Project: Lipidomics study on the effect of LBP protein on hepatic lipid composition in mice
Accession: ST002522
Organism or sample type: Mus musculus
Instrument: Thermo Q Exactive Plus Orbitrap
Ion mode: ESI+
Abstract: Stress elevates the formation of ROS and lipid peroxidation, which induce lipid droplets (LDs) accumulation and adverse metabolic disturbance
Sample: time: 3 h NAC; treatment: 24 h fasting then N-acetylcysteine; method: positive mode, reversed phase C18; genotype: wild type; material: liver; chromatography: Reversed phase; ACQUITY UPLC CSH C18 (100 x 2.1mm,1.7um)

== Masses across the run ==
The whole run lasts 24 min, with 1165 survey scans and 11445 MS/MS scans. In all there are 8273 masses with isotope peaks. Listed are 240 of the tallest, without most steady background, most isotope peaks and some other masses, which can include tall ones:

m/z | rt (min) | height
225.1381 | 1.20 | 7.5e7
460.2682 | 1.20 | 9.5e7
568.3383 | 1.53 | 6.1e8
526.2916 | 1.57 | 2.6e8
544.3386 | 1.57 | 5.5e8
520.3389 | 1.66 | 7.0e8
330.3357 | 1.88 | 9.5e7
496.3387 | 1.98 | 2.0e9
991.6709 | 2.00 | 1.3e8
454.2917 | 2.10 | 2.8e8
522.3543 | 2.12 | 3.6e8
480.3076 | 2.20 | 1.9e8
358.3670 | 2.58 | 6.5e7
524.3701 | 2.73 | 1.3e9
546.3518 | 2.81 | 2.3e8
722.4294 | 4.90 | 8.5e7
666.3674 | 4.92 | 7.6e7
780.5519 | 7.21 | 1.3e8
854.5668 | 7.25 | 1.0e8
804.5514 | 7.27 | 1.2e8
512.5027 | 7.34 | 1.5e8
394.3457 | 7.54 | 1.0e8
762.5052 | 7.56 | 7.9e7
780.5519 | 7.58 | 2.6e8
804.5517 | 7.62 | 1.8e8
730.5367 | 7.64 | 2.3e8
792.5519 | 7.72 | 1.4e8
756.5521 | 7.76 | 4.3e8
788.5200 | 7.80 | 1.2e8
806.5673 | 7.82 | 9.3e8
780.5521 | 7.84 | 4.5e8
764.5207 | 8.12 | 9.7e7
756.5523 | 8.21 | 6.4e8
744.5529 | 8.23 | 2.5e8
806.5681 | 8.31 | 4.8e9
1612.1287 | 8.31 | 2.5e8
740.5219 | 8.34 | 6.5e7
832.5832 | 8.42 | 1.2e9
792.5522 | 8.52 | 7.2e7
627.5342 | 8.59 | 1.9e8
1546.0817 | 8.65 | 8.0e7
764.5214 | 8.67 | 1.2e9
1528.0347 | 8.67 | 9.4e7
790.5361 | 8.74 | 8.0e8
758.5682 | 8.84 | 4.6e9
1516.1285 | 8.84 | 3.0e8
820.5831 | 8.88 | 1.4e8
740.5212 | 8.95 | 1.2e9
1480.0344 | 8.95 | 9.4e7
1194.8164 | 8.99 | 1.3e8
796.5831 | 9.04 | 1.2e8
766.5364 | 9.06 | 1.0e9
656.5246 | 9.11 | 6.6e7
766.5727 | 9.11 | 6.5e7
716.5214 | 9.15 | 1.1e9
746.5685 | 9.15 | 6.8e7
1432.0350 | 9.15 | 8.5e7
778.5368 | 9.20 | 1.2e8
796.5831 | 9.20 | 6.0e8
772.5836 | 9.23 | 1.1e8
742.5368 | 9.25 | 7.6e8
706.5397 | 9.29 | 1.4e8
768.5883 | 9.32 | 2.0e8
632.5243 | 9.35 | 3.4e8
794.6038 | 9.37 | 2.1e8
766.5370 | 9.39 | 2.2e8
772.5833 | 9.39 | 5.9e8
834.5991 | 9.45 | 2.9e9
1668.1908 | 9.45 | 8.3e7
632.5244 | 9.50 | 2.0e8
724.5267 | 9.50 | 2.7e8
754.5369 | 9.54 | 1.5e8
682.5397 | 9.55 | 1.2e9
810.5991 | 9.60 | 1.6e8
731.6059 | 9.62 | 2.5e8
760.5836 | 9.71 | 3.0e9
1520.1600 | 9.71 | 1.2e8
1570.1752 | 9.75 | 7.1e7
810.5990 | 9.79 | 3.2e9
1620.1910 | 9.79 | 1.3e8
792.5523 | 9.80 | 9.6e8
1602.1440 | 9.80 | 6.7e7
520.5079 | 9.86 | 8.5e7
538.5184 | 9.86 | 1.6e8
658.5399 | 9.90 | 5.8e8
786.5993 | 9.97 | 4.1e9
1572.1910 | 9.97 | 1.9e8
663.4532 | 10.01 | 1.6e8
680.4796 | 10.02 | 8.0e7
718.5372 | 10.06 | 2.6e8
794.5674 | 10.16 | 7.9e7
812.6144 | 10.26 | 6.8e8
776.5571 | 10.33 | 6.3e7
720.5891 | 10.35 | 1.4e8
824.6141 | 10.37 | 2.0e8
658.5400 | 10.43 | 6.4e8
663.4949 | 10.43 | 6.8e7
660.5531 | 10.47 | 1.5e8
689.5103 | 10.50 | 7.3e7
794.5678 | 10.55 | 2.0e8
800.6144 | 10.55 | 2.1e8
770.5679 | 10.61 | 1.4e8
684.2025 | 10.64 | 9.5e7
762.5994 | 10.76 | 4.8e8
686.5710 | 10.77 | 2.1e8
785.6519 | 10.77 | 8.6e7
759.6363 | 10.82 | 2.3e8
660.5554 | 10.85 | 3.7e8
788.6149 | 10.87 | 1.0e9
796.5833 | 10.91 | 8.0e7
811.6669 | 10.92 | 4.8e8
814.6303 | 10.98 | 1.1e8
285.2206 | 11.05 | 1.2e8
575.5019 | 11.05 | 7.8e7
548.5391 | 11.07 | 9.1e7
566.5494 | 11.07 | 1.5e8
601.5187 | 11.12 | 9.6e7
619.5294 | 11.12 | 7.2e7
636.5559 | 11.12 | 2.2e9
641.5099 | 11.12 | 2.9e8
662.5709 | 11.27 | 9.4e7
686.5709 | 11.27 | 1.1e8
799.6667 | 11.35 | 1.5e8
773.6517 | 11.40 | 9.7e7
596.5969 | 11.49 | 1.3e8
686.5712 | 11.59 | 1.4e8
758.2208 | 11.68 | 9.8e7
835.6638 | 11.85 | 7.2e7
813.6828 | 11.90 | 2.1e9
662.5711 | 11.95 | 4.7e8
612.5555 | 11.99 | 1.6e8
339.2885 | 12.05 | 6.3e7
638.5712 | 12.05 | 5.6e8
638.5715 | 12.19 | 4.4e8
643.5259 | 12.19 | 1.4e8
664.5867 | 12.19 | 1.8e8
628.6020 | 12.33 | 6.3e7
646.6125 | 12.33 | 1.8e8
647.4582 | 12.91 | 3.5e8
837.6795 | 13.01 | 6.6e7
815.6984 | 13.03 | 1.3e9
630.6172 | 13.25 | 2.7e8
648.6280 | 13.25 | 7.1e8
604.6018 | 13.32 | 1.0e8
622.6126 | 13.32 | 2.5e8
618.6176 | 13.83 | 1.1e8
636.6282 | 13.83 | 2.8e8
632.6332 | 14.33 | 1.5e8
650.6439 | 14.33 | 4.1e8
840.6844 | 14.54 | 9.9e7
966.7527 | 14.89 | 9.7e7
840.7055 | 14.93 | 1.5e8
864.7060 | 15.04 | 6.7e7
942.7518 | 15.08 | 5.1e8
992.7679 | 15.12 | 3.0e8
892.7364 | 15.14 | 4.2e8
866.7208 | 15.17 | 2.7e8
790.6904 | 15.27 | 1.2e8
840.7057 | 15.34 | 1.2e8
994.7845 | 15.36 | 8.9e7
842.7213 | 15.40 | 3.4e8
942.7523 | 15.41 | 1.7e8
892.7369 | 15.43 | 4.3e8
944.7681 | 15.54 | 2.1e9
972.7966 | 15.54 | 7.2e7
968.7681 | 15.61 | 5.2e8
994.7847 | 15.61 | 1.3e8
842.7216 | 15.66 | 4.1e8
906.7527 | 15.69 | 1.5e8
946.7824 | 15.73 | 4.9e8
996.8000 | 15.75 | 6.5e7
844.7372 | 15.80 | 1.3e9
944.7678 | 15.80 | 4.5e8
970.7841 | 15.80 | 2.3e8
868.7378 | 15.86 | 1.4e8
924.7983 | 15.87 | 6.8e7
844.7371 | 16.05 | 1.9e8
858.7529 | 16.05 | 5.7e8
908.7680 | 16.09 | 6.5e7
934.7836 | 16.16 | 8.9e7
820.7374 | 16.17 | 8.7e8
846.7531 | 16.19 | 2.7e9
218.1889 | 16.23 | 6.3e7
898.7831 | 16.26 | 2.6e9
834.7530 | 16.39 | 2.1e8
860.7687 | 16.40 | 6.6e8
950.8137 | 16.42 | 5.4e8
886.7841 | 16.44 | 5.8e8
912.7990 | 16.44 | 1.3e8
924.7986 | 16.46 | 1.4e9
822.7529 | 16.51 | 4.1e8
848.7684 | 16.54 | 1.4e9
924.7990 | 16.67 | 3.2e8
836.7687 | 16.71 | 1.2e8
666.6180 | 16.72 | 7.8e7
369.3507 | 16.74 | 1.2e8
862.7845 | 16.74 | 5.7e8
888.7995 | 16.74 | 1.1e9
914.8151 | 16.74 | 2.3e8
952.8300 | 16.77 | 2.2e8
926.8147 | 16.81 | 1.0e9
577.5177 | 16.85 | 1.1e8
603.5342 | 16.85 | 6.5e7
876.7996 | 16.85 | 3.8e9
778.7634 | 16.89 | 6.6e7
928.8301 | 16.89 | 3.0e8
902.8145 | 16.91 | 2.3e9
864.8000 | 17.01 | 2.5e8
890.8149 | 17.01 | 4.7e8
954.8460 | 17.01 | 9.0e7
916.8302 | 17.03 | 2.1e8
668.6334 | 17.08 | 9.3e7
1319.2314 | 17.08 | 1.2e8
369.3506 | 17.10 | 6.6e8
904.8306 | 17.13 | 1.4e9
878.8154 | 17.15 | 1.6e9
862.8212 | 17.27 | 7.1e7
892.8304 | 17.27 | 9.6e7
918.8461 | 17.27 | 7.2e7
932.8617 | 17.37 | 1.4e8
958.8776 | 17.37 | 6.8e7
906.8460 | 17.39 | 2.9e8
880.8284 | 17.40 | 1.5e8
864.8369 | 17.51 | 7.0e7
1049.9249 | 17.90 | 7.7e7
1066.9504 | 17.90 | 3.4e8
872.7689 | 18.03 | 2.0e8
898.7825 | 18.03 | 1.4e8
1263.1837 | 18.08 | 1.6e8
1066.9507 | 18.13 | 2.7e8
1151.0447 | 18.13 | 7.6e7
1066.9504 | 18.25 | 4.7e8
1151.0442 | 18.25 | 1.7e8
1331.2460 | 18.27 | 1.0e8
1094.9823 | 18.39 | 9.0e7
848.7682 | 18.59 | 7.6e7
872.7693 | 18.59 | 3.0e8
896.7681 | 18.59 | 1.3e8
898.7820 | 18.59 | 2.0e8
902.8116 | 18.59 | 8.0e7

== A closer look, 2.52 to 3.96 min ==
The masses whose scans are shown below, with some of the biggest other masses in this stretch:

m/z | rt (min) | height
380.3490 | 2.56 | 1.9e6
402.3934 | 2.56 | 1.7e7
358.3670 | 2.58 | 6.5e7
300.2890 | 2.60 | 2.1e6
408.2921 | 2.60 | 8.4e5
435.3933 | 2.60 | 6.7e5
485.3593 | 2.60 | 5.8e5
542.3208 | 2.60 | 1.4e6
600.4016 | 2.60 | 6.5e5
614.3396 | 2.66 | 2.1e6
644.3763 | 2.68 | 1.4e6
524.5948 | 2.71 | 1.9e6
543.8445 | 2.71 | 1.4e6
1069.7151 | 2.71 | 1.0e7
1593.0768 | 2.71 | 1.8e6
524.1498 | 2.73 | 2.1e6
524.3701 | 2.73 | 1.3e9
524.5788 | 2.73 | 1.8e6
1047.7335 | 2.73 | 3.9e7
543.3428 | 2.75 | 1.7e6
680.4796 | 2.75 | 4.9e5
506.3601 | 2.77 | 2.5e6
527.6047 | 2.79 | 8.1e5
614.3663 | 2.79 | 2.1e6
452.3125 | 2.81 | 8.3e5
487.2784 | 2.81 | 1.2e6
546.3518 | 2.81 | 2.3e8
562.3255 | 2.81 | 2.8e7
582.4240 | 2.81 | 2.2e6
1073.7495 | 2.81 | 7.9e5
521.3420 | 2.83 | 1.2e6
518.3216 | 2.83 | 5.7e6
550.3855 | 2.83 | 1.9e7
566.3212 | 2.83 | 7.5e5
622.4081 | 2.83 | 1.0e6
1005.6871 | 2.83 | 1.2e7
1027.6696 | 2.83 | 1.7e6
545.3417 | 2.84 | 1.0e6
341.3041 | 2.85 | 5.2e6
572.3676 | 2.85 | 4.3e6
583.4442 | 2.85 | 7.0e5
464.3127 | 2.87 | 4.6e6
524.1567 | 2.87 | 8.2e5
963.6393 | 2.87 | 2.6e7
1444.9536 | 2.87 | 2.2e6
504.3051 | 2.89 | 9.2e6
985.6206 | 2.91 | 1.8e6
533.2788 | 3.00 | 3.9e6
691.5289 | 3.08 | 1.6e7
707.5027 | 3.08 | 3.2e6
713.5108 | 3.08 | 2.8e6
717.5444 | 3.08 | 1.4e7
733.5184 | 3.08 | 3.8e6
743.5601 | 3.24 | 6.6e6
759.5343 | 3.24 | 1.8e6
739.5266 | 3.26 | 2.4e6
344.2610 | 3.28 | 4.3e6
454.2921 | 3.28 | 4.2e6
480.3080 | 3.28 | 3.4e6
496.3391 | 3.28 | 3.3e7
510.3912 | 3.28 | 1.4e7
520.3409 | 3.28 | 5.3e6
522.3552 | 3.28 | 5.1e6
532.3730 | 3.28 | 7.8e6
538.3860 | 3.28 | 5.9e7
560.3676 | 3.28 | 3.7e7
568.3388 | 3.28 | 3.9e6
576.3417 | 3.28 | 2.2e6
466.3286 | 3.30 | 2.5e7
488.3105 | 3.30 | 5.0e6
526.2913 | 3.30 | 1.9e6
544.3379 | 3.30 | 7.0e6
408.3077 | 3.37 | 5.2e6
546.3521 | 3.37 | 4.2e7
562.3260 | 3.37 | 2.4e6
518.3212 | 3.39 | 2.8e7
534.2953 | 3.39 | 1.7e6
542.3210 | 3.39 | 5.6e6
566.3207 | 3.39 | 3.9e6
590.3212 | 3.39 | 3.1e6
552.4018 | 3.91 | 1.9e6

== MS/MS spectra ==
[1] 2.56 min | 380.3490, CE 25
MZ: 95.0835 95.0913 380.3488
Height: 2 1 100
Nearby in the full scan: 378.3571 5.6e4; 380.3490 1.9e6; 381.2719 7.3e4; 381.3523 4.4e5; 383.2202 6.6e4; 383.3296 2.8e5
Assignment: Ion formula C22H47NNaO2+; adduct and structure open. This ion alone may not settle the call.

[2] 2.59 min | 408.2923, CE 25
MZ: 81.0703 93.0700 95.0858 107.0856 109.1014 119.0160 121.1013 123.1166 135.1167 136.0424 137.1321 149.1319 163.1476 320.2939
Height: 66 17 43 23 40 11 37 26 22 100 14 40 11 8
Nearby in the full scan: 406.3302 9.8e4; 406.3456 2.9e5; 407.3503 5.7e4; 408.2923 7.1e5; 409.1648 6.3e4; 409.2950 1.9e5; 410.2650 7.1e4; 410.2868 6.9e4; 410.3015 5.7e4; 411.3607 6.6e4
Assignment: C24H42NO2S+; most likely C24H41NO2S as [M+H]+. No structure assigned. Likely class: Prenol lipids.
Peak assignments: 163.1476: C12H19+; 149.1319: C11H17+; 137.1321: C10H17+; 136.0424: C4H10NO2S+; 135.1167: C10H15+; 123.1166: C9H15+; 121.1013: C9H13+; 119.0160: C4H7O2S+; 109.1014: C8H13+; 107.0856: C8H11+; 95.0858: C7H11+; 93.0700: C7H9+; 81.0703: C6H9+
Possible structures for C24H41NO2S [M+H]+ (probability): 0.37 COC(=O)C(N)CSCC=C(C)CCC=C(C)CCC=C(C)CCC=C(C)C; 0.04 COC(=O)C(CS)NCC=C(C)CCC=C(C)CCC=C(C)CCC=C(C)C; 0.03 COC(=O)C(N)CSC(C=C(C)CCC=C(C)C)CC=C(C)CCC=C(C)C; 0.56 not listed

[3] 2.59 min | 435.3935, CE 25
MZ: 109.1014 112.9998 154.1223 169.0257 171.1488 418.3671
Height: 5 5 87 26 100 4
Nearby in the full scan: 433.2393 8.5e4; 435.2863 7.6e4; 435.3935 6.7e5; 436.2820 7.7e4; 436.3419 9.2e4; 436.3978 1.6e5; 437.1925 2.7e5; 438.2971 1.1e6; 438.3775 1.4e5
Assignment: Ion formula C27H51N2O2+; adduct and structure open.
Peak assignments: 418.3671: C27H48NO2+ loss of NH3; 171.1488: C9H19N2O+; 154.1223: C9H16NO+; 109.1014: C8H13+

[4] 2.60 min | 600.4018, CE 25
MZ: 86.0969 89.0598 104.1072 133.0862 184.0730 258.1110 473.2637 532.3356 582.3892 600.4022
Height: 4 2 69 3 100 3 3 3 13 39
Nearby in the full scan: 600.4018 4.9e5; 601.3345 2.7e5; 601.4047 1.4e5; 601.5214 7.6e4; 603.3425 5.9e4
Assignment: LPC 24:4, C32H58NO7P, [M+H]+; lysophosphatidylcholine by its class-specific fragments.
Peak assignments: 600.4022: precursor; 184.0730: C5H15NO4P+; 104.1072: C5H14NO+; 86.0969: C5H12N+

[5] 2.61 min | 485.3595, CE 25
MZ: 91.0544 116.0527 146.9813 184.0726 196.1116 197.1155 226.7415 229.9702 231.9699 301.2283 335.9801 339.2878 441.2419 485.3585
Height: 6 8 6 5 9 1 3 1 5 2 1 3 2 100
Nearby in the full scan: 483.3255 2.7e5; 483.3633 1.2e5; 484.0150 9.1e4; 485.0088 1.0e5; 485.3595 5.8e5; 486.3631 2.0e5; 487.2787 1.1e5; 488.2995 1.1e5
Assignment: Low-mass fragments fit 91.0544 C7H7+. Commonly read as 91.0544 (benzyl or tropylium), though other structures fit.

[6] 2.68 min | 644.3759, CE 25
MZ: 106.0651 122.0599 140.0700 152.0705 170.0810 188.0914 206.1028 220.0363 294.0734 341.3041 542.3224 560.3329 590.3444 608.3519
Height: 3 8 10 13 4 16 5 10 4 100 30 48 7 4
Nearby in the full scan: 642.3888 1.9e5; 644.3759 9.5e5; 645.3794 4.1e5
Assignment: C29H59NO12P+; most likely C29H58NO12P as [M+H]+. No structure assigned. Likely class: Glycerophospholipids.
Peak assignments: 294.0734: C10H17NO7P+; 206.1028: C8H16NO5+; 188.0914: C8H14NO4+; 152.0705: C8H10NO2+; 140.0700: C7H10NO2+; 122.0599: C7H8NO+
Possible structures for C29H58NO12P [M+H]+ (probability): 0.32 CCCCCCCCCCCCCCCCCC(=O)OCC(O)COP(=O)(O)OCCNCC1(O)OCC(O)C(O)C1O; 0.17 CCCCCCCCCCCCCCCCCC(=O)OC(CO)COP(=O)(O)OCCNCC1(O)OCC(O)C(O)C1O; 0.51 not listed

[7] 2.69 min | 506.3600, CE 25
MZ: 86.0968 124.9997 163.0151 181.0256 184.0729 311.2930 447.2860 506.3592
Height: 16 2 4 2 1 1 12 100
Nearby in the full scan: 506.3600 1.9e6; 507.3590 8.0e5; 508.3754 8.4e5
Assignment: Ion formula C26H53NO6P+; adduct and structure open.
Peak assignments: 506.3592: precursor; 447.2860: C23H44O6P+ loss of C3H9N; 184.0729: C5H15NO4P+; 181.0256: C5H10O5P+; 163.0151: C5H8O4P+; 124.9997: C2H6O4P+; 86.0968: C5H12N+

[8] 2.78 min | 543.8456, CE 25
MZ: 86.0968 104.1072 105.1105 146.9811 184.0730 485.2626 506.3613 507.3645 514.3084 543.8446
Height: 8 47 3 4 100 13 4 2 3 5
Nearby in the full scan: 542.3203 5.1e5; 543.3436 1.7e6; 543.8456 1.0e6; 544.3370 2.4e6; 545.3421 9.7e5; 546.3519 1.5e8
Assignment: Low-mass fragments fit 104.1072 C5H14NO+, 86.0968 C5H12N+. Commonly read as 104.1072 (choline), though other structures fit. The spectrum may be mixed.

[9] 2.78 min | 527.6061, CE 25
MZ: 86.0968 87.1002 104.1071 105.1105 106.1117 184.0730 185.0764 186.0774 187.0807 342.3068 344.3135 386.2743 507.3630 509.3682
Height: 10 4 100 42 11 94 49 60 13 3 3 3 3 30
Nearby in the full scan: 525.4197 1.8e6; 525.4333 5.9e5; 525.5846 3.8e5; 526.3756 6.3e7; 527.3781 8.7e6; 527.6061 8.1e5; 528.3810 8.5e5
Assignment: Low-mass fragments fit 104.1071 C5H14NO+, 86.0968 C5H12N+. Commonly read as 104.1071 (choline), though other structures fit. The spectrum may be mixed.

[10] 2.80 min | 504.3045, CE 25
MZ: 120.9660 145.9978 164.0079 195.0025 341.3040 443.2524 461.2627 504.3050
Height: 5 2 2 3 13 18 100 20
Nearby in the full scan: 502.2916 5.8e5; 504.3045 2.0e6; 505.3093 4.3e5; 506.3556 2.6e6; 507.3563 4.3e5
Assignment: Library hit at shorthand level: LPE 18:0 | C23H48NO7P | [M+Na]+. Branching and the place of the chain on the backbone are not determined. Belongs to lysophosphatidylethanolamine.
Peak assignments: 504.3050: precursor; 461.2627: C21H43NaO7P+ loss of C2H5N; 443.2524: C21H41NaO6P+ loss of C2H7NO; 195.0025: C3H9NaO6P+; 164.0079: C2H8NNaO4P+; 145.9978: C2H6NNaO3P+

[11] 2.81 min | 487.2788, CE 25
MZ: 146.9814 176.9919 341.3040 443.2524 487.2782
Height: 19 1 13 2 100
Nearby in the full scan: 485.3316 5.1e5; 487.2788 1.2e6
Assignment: C23H45NaO7P+; most likely C23H45O7P as [M+Na]+. No structure assigned. Likely class: Glycerophospholipids.
Peak assignments: 487.2782: precursor; 443.2524: C21H41NaO6P+ loss of C2H4O; 176.9919: C3H7NaO5P+; 146.9814: C2H5NaO4P+
Possible structures for C23H45O7P [M+Na]+ (probability): 0.19 CCCCCCCCCCCCCCCCCC(=O)OCC(O)COP1(=O)OCCO1 (in silico); 0.81 not listed

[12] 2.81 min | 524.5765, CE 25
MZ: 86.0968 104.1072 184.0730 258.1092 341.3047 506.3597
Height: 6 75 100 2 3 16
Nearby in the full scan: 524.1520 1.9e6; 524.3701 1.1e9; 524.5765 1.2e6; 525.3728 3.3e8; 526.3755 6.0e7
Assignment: Low-mass fragments fit 104.1072 C5H14NO+, 86.0968 C5H12N+. Commonly read as 104.1072 (choline), though other structures fit. The spectrum may be mixed.

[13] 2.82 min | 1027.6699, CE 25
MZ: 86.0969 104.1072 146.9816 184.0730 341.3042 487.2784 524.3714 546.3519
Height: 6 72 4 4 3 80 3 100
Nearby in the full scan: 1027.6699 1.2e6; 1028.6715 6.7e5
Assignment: Low-mass fragments fit 104.1072 C5H14NO+, 86.0969 C5H12N+. Commonly read as 104.1072 (choline), though other structures fit.

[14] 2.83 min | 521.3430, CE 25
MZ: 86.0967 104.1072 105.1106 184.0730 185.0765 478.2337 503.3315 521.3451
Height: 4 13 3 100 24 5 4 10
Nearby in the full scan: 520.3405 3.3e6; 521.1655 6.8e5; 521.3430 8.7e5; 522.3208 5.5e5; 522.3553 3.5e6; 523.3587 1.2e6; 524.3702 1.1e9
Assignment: Likely the lipid LPC 18:2 (C26H50NO7P, [M+H]+). The selected precursor is its M+1 isotope peak.

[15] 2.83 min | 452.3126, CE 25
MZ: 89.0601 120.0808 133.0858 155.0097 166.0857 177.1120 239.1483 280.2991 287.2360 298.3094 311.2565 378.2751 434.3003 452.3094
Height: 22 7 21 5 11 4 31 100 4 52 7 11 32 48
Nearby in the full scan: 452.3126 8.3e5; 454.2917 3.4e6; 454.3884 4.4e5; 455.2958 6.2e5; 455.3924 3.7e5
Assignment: Best ion formula, uncertain: C22H47NO6P+. The call may need more than this one scan.

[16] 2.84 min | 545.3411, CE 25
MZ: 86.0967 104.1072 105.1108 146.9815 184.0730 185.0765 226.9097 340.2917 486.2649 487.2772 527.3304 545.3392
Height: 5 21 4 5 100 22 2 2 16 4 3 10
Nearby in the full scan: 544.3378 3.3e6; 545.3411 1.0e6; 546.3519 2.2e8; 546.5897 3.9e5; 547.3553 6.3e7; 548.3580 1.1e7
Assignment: A weak lead: LPC 20:4, C28H50NO7P, [M+H]+. The selected precursor is its M+1 isotope peak.

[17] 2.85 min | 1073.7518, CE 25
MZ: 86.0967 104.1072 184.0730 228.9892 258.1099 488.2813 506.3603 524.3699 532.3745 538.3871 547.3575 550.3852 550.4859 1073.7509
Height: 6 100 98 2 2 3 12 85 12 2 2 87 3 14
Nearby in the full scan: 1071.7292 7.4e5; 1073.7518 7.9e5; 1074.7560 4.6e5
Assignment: Low-mass fragments fit 104.1072 C5H14NO+, 86.0967 C5H12N+. Commonly read as 104.1072 (choline), though other structures fit.

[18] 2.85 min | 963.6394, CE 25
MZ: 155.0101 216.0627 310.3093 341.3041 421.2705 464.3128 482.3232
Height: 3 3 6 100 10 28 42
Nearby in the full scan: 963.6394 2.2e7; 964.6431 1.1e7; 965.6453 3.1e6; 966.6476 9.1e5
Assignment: Comes out with scan 10, and the two masses fit one molecule, C23H48NO7P, as [M+Na]+ there and [2M+H]+ here. The ion is then C46H97N2O14P2+.

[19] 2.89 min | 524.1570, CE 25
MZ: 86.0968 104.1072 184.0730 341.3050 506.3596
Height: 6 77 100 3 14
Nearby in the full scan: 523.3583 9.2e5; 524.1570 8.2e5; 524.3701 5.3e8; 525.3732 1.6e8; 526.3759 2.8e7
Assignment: Low-mass fragments fit 104.1072 C5H14NO+, 86.0968 C5H12N+. Commonly read as 104.1072 (choline), though other structures fit. Candidate ion formulas, none certain: C18H31NNaO15+ 0.38. The spectrum may be mixed.

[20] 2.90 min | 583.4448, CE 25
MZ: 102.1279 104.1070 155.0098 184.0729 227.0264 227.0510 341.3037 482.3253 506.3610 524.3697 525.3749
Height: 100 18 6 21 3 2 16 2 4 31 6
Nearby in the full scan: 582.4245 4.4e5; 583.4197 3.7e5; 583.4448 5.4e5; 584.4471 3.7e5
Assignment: Low-mass fragments fit 104.1070 C5H14NO+, 102.1279 C6H16N+. Commonly read as 104.1070 (choline), though other structures fit.

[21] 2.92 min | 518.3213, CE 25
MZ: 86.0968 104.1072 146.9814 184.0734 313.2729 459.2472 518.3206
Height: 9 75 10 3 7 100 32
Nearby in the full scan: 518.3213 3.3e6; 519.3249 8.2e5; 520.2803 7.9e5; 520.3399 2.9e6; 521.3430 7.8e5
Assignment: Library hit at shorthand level: LPC 16:0 | C24H50NO7P | [M+Na]+. Branching and the place of the chain on the backbone are not determined. Compound class: lysophosphatidylcholine.
Peak assignments: 518.3206: precursor; 459.2472: C21H41NaO7P+ loss of C3H9N; 146.9814: C2H5NaO4P+; 104.1072: C5H14NO+; 86.0968: C5H12N+

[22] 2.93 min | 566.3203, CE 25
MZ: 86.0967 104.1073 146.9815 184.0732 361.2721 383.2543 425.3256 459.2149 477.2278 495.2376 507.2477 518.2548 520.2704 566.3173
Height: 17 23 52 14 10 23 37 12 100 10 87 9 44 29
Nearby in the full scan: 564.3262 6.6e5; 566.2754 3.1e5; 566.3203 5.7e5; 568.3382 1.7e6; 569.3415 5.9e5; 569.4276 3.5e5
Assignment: C28H50NNaO7P+; most likely C28H50NO7P as [M+Na]+. No structure assigned. Likely class: Glycerophospholipids.
Peak assignments: 566.3173: precursor; 507.2477: C25H41NaO7P+ loss of C3H9N; 495.2376: C23H39NNaO7P+•; 361.2721: C21H38NaO3+; 146.9815: C2H5NaO4P+; 104.1073: C5H14NO+; 86.0967: C5H12N+

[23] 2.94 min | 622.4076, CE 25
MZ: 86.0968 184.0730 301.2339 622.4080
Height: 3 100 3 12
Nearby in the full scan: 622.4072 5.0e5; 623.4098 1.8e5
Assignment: C31H61NO9P+; most likely C31H61NO9P as [M]+. No structure assigned.
Peak assignments: 622.4080: precursor; 184.0730: C5H15NO4P+

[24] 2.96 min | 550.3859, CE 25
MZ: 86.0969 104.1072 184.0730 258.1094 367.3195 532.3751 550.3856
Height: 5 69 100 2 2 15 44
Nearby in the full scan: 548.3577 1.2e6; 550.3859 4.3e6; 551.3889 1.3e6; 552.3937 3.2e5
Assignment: [M+H]+ of LPC 20:1, C28H56NO7P (rule-based lipid annotation). Double-bond position and branching are not determined.
Peak assignments: 550.3856: precursor; 532.3751: C28H55NO6P+ loss of H2O; 184.0730: C5H15NO4P+; 104.1072: C5H14NO+; 86.0969: C5H12N+

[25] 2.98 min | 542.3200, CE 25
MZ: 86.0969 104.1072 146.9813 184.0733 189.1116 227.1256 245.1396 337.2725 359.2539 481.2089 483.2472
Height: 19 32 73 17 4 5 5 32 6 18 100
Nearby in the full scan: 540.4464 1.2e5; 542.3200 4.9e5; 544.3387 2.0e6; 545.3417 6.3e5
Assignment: C26H50NNaO7P+; most likely C26H50NO7P as [M+Na]+. No structure assigned. Likely class: Glycerophospholipids.
Peak assignments: 483.2472: C23H41NaO7P+ loss of C3H9N; 337.2725: C19H38NaO3+; 227.1256: C10H20NaO4+; 189.1116: C9H17O4+; 146.9813: C2H5NaO4P+; 104.1072: C5H14NO+; 86.0969: C5H12N+

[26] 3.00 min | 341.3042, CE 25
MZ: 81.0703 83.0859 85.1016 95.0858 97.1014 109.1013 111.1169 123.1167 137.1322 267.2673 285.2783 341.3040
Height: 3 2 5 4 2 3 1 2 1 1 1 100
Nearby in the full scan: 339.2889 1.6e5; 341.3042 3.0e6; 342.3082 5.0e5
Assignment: Ion formula C21H41O3+; adduct and structure open.
Peak assignments: 341.3040: precursor; 285.2783: C18H37O2+ loss of C3H4O; 137.1322: C10H17+; 123.1167: C9H15+; 111.1169: C8H15+; 109.1013: C8H13+; 97.1014: C7H13+; 95.0858: C7H11+; 85.1016: C6H13+; 83.0859: C6H11+; 81.0703: C6H9+

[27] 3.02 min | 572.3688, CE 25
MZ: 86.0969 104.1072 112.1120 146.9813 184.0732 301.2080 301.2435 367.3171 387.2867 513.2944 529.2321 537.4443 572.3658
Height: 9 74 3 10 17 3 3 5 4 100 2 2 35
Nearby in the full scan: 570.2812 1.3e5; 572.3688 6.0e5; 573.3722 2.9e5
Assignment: Elutes with scan 24, and together they fit one molecule, C28H56NO7P, as [M+H]+ there and [M+Na]+ here. That would make the ion C28H56NNaO7P+.
Peak assignments: 572.3658: precursor; 513.2944: C25H47NaO7P+ loss of C3H9N; 146.9813: C2H5NaO4P+; 104.1072: C5H14NO+; 86.0969: C5H12N+

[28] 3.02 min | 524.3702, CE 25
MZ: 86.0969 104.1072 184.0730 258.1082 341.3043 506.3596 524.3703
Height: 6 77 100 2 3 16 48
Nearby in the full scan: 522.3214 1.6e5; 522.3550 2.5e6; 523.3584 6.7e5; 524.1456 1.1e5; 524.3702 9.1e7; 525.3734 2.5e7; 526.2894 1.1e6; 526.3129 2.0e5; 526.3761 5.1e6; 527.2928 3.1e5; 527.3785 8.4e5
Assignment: lysophosphatidylcholine; LPC 18:0; C26H54NO7P; [M+H]+. Branching and the place of the chain on the backbone are not determined.
Peak assignments: 524.3703: precursor; 506.3596: C26H53NO6P+ loss of H2O; 184.0730: C5H15NO4P+; 104.1072: C5H14NO+; 86.0969: C5H12N+

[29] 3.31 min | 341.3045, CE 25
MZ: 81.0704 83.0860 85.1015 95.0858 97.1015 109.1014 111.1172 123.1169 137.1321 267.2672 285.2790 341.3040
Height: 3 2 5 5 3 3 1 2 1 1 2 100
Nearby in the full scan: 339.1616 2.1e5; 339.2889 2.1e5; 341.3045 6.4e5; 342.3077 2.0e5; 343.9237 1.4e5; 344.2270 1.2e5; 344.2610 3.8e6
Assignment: Ion formula C21H41O3+; adduct and structure open.
Peak assignments: 341.3040: precursor; 285.2790: C18H37O2+ loss of C3H4O; 137.1321: C10H17+; 123.1169: C9H15+; 111.1172: C8H15+; 109.1014: C8H13+; 97.1015: C7H13+; 95.0858: C7H11+; 85.1015: C6H13+; 83.0860: C6H11+; 81.0704: C6H9+

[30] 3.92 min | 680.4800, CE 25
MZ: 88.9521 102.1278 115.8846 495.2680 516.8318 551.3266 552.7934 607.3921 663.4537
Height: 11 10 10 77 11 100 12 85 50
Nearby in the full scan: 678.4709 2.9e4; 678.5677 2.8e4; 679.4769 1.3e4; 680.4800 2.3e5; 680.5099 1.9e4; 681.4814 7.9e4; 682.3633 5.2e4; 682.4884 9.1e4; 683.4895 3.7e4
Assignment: Ion formula C42H67NO4P+; adduct and structure open.
Peak assignments: 663.4537: C42H64O4P+ loss of NH3; 607.3921: C38H56O4P+ loss of C4H11N; 495.2680: C30H40O4P+ loss of C12H27N

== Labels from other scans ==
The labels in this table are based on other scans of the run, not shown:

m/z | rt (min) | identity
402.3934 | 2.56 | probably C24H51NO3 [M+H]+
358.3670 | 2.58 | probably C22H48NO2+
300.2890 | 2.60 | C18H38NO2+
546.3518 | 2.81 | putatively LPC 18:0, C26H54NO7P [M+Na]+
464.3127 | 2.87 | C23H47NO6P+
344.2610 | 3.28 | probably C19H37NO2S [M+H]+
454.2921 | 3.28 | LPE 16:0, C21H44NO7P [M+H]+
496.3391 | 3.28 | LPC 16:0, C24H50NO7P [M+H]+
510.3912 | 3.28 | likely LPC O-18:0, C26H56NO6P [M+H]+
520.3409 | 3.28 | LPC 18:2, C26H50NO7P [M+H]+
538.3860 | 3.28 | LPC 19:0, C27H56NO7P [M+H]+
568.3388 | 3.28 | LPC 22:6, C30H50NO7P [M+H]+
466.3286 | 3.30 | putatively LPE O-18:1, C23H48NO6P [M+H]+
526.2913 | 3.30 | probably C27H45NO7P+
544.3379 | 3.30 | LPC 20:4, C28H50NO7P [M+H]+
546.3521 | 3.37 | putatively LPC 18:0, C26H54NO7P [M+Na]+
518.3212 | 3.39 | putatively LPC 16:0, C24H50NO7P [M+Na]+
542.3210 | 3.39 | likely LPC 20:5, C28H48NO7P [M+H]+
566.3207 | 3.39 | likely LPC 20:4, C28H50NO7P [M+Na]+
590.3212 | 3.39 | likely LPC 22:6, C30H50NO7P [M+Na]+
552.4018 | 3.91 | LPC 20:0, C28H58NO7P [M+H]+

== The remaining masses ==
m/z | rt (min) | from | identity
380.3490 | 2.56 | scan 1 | probably C22H47NNaO2+
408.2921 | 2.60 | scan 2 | probably C24H41NO2S [M+H]+
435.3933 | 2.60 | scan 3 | C27H51N2O2+
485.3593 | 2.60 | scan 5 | unassigned
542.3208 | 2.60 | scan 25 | probably C26H50NO7P [M+Na]+
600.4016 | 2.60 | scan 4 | LPC 24:4, C32H58NO7P [M+H]+
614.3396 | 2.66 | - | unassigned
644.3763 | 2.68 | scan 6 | probably C29H58NO12P [M+H]+
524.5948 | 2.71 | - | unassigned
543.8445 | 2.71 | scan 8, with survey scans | probably an isotope peak of 543.3428
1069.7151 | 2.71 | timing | probably [2M+Na]+ of the molecule that gives 524.3701 (LPC 18:0)
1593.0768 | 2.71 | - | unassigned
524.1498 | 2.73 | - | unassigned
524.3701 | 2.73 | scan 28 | LPC 18:0, C26H54NO7P [M+H]+
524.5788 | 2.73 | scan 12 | unassigned
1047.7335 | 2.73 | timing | probably [2M+H]+ of the molecule that gives 524.3701 (LPC 18:0)
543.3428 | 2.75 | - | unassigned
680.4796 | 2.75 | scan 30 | C42H67NO4P+
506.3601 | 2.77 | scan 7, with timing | C26H53NO6P+, probably an in-source fragment of the molecule that gives 524.3701 (LPC 18:0)
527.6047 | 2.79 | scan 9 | unassigned
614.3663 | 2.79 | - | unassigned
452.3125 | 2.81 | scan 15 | tentatively C22H47NO6P+
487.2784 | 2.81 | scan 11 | probably C23H45O7P [M+Na]+
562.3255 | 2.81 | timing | probably [M+K]+ of the molecule that gives 546.3518 (putatively LPC 18:0)
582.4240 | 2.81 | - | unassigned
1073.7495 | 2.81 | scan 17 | unassigned
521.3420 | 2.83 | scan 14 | perhaps an isotope peak of C26H51NO7P+
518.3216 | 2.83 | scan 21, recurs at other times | putatively LPC 16:0, C24H50NO7P [M+Na]+ (perhaps background, or a peak's tail)
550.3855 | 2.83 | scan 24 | LPC 20:1, C28H56NO7P [M+H]+
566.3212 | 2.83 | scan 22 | probably C28H50NO7P [M+Na]+
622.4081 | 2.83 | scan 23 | probably C31H61NO9P [M]+
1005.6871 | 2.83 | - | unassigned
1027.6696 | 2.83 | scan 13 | unassigned
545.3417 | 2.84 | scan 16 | perhaps an isotope peak of C28H51NO7P+
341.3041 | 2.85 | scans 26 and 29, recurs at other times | C21H41O3+ (perhaps background, or a peak's tail)
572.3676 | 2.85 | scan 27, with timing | probably [M+Na]+ of the molecule that gives 550.3855 (LPC 20:1)
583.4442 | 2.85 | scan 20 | unassigned
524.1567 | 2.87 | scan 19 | unassigned
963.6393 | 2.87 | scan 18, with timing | probably [2M+H]+ of the molecule that gives 504.3051 (putatively LPE 18:0)
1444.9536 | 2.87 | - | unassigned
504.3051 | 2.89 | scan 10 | putatively LPE 18:0, C23H48NO7P [M+Na]+
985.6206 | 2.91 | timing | probably [2M+Na]+ of the molecule that gives 504.3051 (putatively LPE 18:0)
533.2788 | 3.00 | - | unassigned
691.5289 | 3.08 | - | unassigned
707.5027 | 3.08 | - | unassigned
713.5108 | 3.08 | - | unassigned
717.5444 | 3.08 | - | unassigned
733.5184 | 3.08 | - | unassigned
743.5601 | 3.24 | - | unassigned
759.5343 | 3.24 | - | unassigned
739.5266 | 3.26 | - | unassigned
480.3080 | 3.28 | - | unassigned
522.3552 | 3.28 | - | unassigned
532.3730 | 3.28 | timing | probably [M+Na]+ of the molecule that gives 510.3912 (likely LPC O-18:0)
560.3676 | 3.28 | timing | probably [M+Na]+ of the molecule that gives 538.3860 (LPC 19:0)
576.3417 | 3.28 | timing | probably [M+K]+ of the molecule that gives 538.3860 (LPC 19:0)
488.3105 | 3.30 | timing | probably [M+Na]+ of the molecule that gives 466.3286 (putatively LPE O-18:1)
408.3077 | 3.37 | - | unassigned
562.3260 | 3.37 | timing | probably [M+K]+ of the molecule that gives 546.3521 (putatively LPC 18:0)
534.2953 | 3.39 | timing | probably [M+K]+ of the molecule that gives 518.3212 (putatively LPC 16:0)

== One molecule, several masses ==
- At 2.73 min, 4 masses probably come from one molecule, LPC 18:0 (C26H54NO7P): 524.3701 [M+H]+, 1047.7335 [2M+H]+, 1069.7151 [2M+Na]+ and 506.3601 fragment.
- At 2.81 min, 2 masses probably come from one molecule, putatively LPC 18:0 (C26H54NO7P): 546.3518 [M+Na]+ and 562.3255 [M+K]+.
- At 2.83 min, 2 masses probably come from one molecule, LPC 20:1 (C28H56NO7P): 550.3855 [M+H]+ and 572.3676 [M+Na]+.
- At 2.89 min, 3 masses probably come from one molecule, putatively LPE 18:0 (C23H48NO7P): 504.3051 [M+Na]+, 963.6393 [2M+H]+ and 985.6206 [2M+Na]+.
- At 3.28 min, 3 masses probably come from one molecule, LPC 19:0 (C27H56NO7P): 538.3860 [M+H]+, 560.3676 [M+Na]+ and 576.3417 [M+K]+.
- At 3.28 min, 2 masses probably come from one molecule, likely LPC O-18:0 (C26H56NO6P): 510.3912 [M+H]+ and 532.3730 [M+Na]+.
- At 3.30 min, 2 masses probably come from one molecule, putatively LPE O-18:1 (C23H48NO6P): 466.3286 [M+H]+ and 488.3105 [M+Na]+.
- At 3.37 min, 2 masses probably come from one molecule, putatively LPC 18:0 (C26H54NO7P): 546.3521 [M+Na]+ and 562.3260 [M+K]+.
- At 3.39 min, 2 masses probably come from one molecule, putatively LPC 16:0 (C24H50NO7P): 518.3212 [M+Na]+ and 534.2953 [M+K]+.